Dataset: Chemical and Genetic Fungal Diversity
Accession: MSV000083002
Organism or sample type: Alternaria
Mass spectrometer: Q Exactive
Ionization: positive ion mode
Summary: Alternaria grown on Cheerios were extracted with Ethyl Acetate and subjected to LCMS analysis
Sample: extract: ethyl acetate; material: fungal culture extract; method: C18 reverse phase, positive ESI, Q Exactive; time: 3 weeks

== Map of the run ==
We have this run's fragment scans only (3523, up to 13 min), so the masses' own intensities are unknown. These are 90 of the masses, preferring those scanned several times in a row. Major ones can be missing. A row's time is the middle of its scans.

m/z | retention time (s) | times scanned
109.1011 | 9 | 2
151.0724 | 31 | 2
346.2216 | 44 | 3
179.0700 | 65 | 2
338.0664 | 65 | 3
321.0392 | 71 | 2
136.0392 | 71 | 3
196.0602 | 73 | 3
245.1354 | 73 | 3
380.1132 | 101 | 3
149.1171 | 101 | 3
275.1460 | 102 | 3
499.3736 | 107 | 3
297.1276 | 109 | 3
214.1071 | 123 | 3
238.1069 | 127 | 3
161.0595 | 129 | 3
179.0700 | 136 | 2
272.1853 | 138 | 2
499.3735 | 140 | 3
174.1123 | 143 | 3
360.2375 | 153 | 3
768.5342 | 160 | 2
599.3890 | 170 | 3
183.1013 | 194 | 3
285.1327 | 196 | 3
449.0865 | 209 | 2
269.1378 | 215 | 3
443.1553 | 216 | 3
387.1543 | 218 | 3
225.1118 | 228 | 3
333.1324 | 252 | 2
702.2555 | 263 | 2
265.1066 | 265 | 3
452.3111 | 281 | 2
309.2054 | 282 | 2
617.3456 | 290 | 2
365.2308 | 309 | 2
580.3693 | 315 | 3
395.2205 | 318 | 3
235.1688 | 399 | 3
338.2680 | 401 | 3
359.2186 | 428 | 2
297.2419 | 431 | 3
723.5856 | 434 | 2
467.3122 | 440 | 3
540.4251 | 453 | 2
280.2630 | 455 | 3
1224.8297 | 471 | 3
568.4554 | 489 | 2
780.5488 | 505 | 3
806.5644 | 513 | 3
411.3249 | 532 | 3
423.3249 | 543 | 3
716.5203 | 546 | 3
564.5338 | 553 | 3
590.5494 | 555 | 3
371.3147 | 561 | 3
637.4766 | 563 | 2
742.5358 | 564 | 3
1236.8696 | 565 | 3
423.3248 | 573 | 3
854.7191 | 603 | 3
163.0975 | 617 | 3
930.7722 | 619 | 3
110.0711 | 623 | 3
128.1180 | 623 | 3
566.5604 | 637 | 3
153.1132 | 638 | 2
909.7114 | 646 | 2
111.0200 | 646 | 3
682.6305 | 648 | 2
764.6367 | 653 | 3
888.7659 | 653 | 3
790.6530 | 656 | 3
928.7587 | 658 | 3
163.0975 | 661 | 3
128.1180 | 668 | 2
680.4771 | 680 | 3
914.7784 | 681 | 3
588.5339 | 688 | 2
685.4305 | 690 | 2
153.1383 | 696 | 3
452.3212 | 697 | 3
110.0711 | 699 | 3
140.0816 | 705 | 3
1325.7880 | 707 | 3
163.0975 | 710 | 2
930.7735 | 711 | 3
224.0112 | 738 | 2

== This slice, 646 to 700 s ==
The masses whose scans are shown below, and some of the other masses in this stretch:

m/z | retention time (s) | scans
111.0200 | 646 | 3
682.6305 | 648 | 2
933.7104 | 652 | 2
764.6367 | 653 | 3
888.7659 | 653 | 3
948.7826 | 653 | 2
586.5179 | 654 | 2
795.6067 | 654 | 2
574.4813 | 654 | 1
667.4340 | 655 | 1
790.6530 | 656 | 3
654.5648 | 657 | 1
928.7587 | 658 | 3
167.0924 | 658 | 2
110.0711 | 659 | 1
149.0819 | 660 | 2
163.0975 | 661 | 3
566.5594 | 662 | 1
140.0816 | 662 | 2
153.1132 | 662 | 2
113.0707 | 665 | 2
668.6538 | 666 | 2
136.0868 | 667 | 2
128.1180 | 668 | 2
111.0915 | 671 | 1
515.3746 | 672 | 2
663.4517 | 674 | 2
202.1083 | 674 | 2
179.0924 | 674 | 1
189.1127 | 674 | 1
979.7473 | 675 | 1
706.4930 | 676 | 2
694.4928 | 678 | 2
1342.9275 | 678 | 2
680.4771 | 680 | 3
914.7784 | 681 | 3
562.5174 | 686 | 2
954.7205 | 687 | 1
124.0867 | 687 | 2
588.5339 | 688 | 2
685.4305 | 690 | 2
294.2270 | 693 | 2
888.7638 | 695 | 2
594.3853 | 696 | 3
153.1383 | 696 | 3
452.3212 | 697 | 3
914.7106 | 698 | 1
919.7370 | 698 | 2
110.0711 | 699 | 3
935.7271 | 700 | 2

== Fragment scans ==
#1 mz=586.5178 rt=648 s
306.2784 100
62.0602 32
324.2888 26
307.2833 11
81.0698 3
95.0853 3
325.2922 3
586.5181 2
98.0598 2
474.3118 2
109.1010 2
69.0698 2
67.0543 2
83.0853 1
Ion C38H68NO3+, likely [M+H]+ of C38H67NO3; structure open. Estimated probability 0.92. Class: Fatty Acyls.
Chance of each structure for C38H67NO3 [M+H]+: CCCCCC=CCC=CCCCCCCCC(=O)NCCOC(=O)CCCCCCCC=CCC=CCCCCC (in silico) 17%; CCCCCC=CCC=CCCCCCCCC(=O)N(CCO)C(=O)CCCCCCCC=CCC=CCCCCC 14%; not listed 69%
Assigned peaks: 62.0602 C2H8NO+; 306.2784 C20H36NO+; 324.2888 C20H38NO2+; 586.5181 C38H68NO3+ precursor

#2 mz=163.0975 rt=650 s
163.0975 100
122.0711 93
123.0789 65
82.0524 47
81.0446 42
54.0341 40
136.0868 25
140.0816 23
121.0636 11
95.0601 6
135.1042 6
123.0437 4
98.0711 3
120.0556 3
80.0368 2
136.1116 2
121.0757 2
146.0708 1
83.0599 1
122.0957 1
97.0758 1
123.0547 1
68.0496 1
Composition C8H11N4+; not identified further. Estimated probability 1.00.
Assigned peaks: 54.0341 C3H4N+ (loss of C5H7N3); 81.0446 C4H5N2+ (loss of C4H6N2); 95.0601 C5H7N2+ (loss of C3H4N2); 121.0636 C6H7N3+•; 122.0711 C6H8N3+ (loss of C2H3N); 123.0789 C6H9N3+•; 136.0868 C7H10N3+ (loss of HCN); 163.0975 C8H11N4+ precursor

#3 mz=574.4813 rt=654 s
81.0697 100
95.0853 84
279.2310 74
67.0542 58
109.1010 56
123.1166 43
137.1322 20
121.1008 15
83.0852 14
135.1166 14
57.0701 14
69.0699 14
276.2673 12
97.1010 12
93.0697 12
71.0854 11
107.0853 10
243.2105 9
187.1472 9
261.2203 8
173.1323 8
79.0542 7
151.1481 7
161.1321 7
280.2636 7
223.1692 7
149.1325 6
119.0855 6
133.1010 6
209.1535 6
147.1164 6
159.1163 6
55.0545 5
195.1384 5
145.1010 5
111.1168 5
Composition C36H64NO4+; not identified further. Estimated probability 0.97.
Assigned peaks: 55.0545 C4H7+; 57.0701 C4H9+; 67.0542 C5H7+; 69.0699 C5H9+; 71.0854 C5H11+; 79.0542 C6H7+; 81.0697 C6H9+; 83.0852 C6H11+; 93.0697 C7H9+; 95.0853 C7H11+; 97.1010 C7H13+; 107.0853 C8H11+; 109.1010 C8H13+; 111.1168 C8H15+; 119.0855 C9H11+; 121.1008 C9H13+; 123.1166 C9H15+; 133.1010 C10H13+; 135.1166 C10H15+; 137.1322 C10H17+; 145.1010 C11H13+; 147.1164 C11H15+; 149.1325 C11H17+; 151.1481 C11H19+; 159.1163 C12H15+; 161.1321 C12H17+; 173.1323 C13H17+; 187.1472 C14H19+; 195.1384 C12H19O2+; 209.1535 C13H21O2+; 223.1692 C14H23O2+; 243.2105 C18H27+; 261.2203 C18H29O+; 276.2673 C19H34N+; 279.2310 C18H31O2+; 280.2636 C18H34NO+

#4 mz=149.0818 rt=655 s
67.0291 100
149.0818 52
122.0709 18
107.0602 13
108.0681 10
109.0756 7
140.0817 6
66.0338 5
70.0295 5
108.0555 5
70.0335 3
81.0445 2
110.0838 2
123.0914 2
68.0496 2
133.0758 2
Composition C7H9N4+; not identified further. Estimated probability 1.00.
Assigned peaks: 66.0338 C4H4N+ (loss of C3H5N3); 67.0291 C3H3N2+ (loss of C4H6N2); 107.0602 C6H7N2+ (loss of CH2N2); 108.0555 C5H6N3+ (loss of C2H3N); 109.0756 C6H9N2+ (loss of CN2); 122.0709 C6H8N3+ (loss of HCN); 149.0818 C7H9N4+ precursor

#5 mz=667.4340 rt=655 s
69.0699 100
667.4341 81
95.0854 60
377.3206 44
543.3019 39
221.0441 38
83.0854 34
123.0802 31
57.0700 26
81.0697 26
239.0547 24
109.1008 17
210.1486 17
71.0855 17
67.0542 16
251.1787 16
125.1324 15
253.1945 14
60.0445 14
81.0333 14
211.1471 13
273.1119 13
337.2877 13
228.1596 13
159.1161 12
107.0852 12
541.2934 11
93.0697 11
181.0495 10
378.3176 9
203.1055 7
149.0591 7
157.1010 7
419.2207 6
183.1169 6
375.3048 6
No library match. No confident formula. Fragments with one fitting formula: 159.1161 C12H15+, 157.1010 C12H13+, 125.1324 C9H17+, 123.0802 C8H11O+, 109.1008 C8H13+, 107.0852 C8H11+, 95.0854 C7H11+, 93.0697 C7H9+, 83.0854 C6H11+, 81.0697 C6H9+, 81.0333 C5H5O+, 71.0855 C5H11+, 69.0699 C5H9+, 67.0542 C5H7+, 60.0445 C2H6NO+, 57.0700 C4H9+.

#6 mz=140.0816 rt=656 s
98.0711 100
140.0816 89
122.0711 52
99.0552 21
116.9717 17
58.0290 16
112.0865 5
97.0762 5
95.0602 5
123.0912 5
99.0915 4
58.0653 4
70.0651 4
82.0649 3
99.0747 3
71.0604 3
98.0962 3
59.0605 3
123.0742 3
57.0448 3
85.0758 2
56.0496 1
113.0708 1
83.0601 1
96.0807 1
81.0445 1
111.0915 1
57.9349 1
Ion C6H10N3O+, likely [M+H]+ of C6H9N3O; structure open. Estimated probability 0.85.
Assigned peaks: 58.0290 C2H4NO+ (loss of C4H6N2); 95.0602 C5H7N2+ (loss of CH3NO); 97.0762 C5H9N2+ (loss of HNCO); 98.0711 C4H8N3+ (loss of C2H2O); 99.0552 C4H7N2O+ (loss of C2H3N); 112.0865 C5H10N3+ (loss of CO); 122.0711 C6H8N3+ (loss of H2O); 140.0816 C6H10N3O+ precursor

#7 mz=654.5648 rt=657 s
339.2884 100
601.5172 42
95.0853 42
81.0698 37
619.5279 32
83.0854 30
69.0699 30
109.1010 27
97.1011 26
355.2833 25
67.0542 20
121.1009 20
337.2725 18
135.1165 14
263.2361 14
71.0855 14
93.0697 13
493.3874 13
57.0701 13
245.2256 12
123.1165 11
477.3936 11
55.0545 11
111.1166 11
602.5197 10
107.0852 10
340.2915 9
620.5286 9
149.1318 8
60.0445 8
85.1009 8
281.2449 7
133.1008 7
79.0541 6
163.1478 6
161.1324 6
Composition C39H76NO6+; not identified further. Estimated probability 0.96.
Assigned peaks: 55.0545 C4H7+; 57.0701 C4H9+; 67.0542 C5H7+; 69.0699 C5H9+; 71.0855 C5H11+; 79.0541 C6H7+; 81.0698 C6H9+; 83.0854 C6H11+; 85.1009 C6H13+; 93.0697 C7H9+; 95.0853 C7H11+; 97.1011 C7H13+; 107.0852 C8H11+; 109.1010 C8H13+; 111.1166 C8H15+; 121.1009 C9H13+; 123.1165 C9H15+; 133.1008 C10H13+; 135.1165 C10H15+; 149.1318 C11H17+; 161.1324 C12H17+; 163.1478 C12H19+; 245.2256 C18H29+; 263.2361 C18H31O+; 337.2725 C21H37O3+; 339.2884 C21H39O3+; 355.2833 C21H39O4+; 601.5172 C39H69O4+ (loss of 2 H2O + NH3); 619.5279 C39H71O5+ (loss of H2O + NH3)

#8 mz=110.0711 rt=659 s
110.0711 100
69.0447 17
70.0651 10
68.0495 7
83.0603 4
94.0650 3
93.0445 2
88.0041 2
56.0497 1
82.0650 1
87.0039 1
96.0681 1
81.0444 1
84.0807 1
Composition C5H8N3+; not identified further. Estimated probability 1.00.
Assigned peaks: 56.0497 C3H6N+ (loss of C2H2N2); 68.0495 C4H6N+ (loss of CH2N2); 69.0447 C3H5N2+ (loss of C2H3N); 70.0651 C4H8N+ (loss of CN2); 83.0603 C4H7N2+ (loss of HCN); 93.0445 C5H5N2+ (loss of NH3); 110.0711 C5H8N3+ precursor

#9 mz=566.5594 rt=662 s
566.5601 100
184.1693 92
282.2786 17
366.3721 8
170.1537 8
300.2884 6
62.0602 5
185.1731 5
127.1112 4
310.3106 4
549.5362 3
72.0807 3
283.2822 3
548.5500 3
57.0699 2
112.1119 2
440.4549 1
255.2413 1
Ion C35H72N3O2+, likely [M+H]+ of C35H71N3O2; structure open. Estimated probability 0.87. Class: Fatty Acyls.
Chance of each structure for C35H71N3O2 [M+H]+: CCCCCCCCCCCCCCCCCCCC(=O)NCCCCNCCCNC(=O)CCCCCCC (in silico) 14%; not listed 86%
Assigned peaks: 62.0602 C2H8NO+; 127.1112 C8H15O+; 170.1537 C10H20NO+; 184.1693 C11H22NO+; 282.2786 C18H36NO+; 300.2884 C18H38NO2+; 310.3106 C20H40NO+; 366.3721 C24H48NO+; 566.5601 C35H72N3O2+ precursor

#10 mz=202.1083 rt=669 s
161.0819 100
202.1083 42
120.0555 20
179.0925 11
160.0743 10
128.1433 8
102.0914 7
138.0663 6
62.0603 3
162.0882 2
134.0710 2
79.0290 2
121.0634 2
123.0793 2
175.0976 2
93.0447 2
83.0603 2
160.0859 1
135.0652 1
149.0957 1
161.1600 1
Composition C10H12N5+; not identified further. Estimated probability 0.99.
Assigned peaks: 120.0555 C6H6N3+ (loss of C4H6N2); 161.0819 C8H9N4+ (loss of C2H3N); 202.1083 C10H12N5+ precursor

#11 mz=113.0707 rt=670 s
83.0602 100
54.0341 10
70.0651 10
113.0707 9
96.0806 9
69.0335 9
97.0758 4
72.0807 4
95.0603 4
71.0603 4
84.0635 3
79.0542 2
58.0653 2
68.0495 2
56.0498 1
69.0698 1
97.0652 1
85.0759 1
Ion C5H9N2O+, likely [M+H]+ of C5H8N2O; structure open. Estimated probability 0.92.
Chance of each structure for C5H8N2O [M+H]+: 2H-pyrimidin-1-ylmethanol, OCN1C=CC=NC1 28%; not listed 72%
Assigned peaks: 54.0341 C3H4N+ (loss of C2H5NO); 69.0335 C4H5O+ (loss of CH4N2); 70.0651 C4H8N+ (loss of HNCO); 83.0602 C4H7N2+ (loss of CH2O); 95.0603 C5H7N2+ (loss of H2O); 113.0707 C5H9N2O+ precursor

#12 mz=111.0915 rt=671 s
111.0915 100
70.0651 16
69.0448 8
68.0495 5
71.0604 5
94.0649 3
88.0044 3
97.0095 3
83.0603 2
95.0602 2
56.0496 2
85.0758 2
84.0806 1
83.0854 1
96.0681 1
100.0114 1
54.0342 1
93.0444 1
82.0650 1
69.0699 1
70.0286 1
Composition C6H11N2+; not identified further. Estimated probability 1.00.
Assigned peaks: 54.0342 C3H4N+ (loss of C3H7N); 56.0496 C3H6N+ (loss of C3H5N); 68.0495 C4H6N+ (loss of C2H5N); 69.0448 C3H5N2+ (loss of C3H6); 70.0651 C4H8N+ (loss of C2H3N); 71.0604 C3H7N2+ (loss of C3H4); 83.0603 C4H7N2+ (loss of C2H4); 84.0806 C5H10N+ (loss of HCN); 85.0758 C4H9N2+ (loss of C2H2); 94.0649 C6H8N+ (loss of NH3); 95.0602 C5H7N2+ (loss of CH4); 111.0915 C6H11N2+ precursor

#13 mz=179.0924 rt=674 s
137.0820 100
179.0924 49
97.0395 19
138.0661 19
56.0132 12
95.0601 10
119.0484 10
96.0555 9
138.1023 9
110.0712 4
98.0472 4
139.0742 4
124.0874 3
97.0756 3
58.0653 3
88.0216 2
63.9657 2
Composition C8H11N4O+; not identified further. Estimated probability 0.97.
Assigned peaks: 56.0132 C2H2NO+ (loss of C6H9N3); 95.0601 C5H7N2+ (loss of C3H4N2O); 96.0555 C4H6N3+ (loss of C4H5NO); 97.0395 C4H5N2O+ (loss of C4H6N2); 110.0712 C5H8N3+ (loss of C3H3NO); 137.0820 C6H9N4+ (loss of C2H2O); 138.0661 C6H8N3O+ (loss of C2H3N); 179.0924 C8H11N4O+ precursor

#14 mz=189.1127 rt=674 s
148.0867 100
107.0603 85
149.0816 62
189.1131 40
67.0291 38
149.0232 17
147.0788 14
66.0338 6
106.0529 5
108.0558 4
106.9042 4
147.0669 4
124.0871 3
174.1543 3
Composition C10H13N4+; not identified further. Estimated probability 0.97.
Assigned peaks: 66.0338 C4H4N+ (loss of C6H9N3); 67.0291 C3H3N2+ (loss of C7H10N2); 107.0603 C6H7N2+ (loss of C4H6N2); 108.0558 C5H6N3+ (loss of C5H7N); 147.0788 C8H9N3+•; 148.0867 C8H10N3+ (loss of C2H3N); 149.0816 C7H9N4+ (loss of C3H4); 189.1131 C10H13N4+ precursor

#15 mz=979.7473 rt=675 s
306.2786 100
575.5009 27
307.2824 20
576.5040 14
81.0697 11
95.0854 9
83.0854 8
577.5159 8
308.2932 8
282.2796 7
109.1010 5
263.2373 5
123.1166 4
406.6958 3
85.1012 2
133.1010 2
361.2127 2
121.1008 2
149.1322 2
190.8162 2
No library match. No confident formula. Fragments with one fitting formula: 95.0854 C7H11+, 83.0854 C6H11+, 81.0697 C6H9+.

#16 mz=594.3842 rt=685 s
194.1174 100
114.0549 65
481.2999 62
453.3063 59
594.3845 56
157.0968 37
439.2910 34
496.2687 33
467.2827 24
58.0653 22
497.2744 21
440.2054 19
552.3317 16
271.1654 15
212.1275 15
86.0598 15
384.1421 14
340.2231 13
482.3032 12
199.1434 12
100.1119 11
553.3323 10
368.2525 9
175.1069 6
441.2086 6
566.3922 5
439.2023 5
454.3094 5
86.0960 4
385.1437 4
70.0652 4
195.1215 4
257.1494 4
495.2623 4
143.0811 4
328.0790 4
Ion C30H52N5O7+, likely [M+H]+ of C30H51N5O7; structure open. Estimated probability 1.00. Class: Peptidomimetics.
Assigned peaks: 58.0653 C3H8N+; 86.0598 C4H8NO+; 86.0960 C5H12N+; 100.1119 C6H14N+; 114.0549 C5H8NO2+; 157.0968 C7H13N2O2+; 175.1069 C7H15N2O3+; 194.1174 C11H16NO2+; 199.1434 C10H19N2O2+; 212.1275 C11H18NO3+; 271.1654 C13H23N2O4+; 340.2231 C17H30N3O4+; 368.2525 C19H34N3O4+; 439.2910 C22H39N4O5+ (loss of C8H13NO2); 453.3063 C23H41N4O5+ (loss of C7H11NO2); 481.2999 C24H41N4O6+ (loss of C6H11NO); 566.3922 C29H52N5O6+ (loss of CO); 594.3845 C30H52N5O7+ precursor

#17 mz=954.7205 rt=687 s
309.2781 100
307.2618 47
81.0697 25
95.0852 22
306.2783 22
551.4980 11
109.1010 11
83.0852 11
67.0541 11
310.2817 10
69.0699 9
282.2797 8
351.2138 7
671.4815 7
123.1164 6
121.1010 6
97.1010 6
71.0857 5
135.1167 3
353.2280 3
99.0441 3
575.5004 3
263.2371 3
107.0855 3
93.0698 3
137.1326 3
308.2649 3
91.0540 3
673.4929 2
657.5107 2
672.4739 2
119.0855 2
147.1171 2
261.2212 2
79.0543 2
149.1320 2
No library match. No confident formula. Fragments with one fitting formula: 123.1164 C9H15+, 121.1010 C9H13+, 109.1010 C8H13+, 97.1010 C7H13+, 95.0852 C7H11+, 83.0852 C6H11+, 81.0697 C6H9+, 71.0857 C5H11+, 69.0699 C5H9+, 67.0541 C5H7+.

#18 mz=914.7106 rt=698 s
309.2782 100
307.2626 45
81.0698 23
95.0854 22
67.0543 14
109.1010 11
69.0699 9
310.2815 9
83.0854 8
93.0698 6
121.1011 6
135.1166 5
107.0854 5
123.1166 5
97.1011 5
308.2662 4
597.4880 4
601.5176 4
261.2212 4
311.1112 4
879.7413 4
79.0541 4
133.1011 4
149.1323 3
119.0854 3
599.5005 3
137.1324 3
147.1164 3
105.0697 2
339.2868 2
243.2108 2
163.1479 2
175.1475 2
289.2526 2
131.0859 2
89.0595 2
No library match. No confident formula. Fragments with one fitting formula: 135.1166 C10H15+, 121.1011 C9H13+, 109.1010 C8H13+, 95.0854 C7H11+, 93.0698 C7H9+, 83.0854 C6H11+, 81.0698 C6H9+, 69.0699 C5H9+, 67.0543 C5H7+.

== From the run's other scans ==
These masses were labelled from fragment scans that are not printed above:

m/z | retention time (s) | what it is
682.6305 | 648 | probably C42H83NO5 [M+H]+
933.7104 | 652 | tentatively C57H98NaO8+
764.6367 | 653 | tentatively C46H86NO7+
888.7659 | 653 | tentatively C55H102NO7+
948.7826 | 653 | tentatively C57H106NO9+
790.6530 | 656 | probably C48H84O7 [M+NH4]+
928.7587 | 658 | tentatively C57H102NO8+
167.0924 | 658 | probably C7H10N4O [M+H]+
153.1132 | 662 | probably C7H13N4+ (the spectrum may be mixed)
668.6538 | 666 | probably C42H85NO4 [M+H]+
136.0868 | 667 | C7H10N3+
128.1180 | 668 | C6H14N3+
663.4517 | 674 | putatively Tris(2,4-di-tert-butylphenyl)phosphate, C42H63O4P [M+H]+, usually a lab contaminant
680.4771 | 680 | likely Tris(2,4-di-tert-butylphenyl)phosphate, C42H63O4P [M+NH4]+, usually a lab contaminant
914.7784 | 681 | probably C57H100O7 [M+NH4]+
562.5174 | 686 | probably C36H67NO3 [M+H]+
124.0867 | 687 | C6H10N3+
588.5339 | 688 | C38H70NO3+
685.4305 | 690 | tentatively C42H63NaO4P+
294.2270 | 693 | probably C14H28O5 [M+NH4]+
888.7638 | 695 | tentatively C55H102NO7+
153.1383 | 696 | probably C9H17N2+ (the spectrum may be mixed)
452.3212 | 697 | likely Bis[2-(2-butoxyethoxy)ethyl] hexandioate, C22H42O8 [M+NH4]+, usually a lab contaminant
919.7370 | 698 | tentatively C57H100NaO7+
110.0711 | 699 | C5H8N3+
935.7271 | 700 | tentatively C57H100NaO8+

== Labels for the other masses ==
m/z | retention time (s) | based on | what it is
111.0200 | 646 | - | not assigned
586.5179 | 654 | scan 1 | probably C38H67NO3 [M+H]+
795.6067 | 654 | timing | probably [M+Na]+ of the molecule that gives 790.6530 (C48H84O7)
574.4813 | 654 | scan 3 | C36H64NO4+
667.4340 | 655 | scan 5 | not assigned
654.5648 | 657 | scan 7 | C39H76NO6+
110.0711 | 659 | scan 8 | C5H8N3+
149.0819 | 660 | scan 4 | C7H9N4+
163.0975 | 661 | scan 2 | C8H11N4+
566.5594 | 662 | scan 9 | probably C35H71N3O2 [M+H]+
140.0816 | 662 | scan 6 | probably C6H9N3O [M+H]+
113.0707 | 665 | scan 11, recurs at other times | probably C5H8N2O [M+H]+ (perhaps background, or a peak's tail)
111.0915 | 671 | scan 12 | C6H11N2+
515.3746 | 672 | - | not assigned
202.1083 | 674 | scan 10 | C10H12N5+
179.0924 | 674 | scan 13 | C8H11N4O+
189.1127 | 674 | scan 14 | C10H13N4+
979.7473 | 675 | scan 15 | not assigned
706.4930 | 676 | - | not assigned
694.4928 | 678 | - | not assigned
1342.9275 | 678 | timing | probably [2M+NH4]+ of the molecule that gives 663.4517 (putatively Tris(2,4-di-tert-butylphenyl)phosphate), usually a lab contaminant
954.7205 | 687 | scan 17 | not assigned
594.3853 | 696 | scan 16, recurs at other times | probably C30H51N5O7 [M+H]+ (perhaps background, or a peak's tail)
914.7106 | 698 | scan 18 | not assigned

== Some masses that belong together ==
- At 656 s, 2 masses probably come from one molecule, C48H84O7: 790.6530 [M+NH4]+ and 795.6067 [M+Na]+.
- At 674 s, 2 masses probably come from one molecule, putatively Tris(2,4-di-tert-butylphenyl)phosphate (C42H63O4P), usually a lab contaminant: 663.4517 [M+H]+ and 1342.9275 [2M+NH4]+.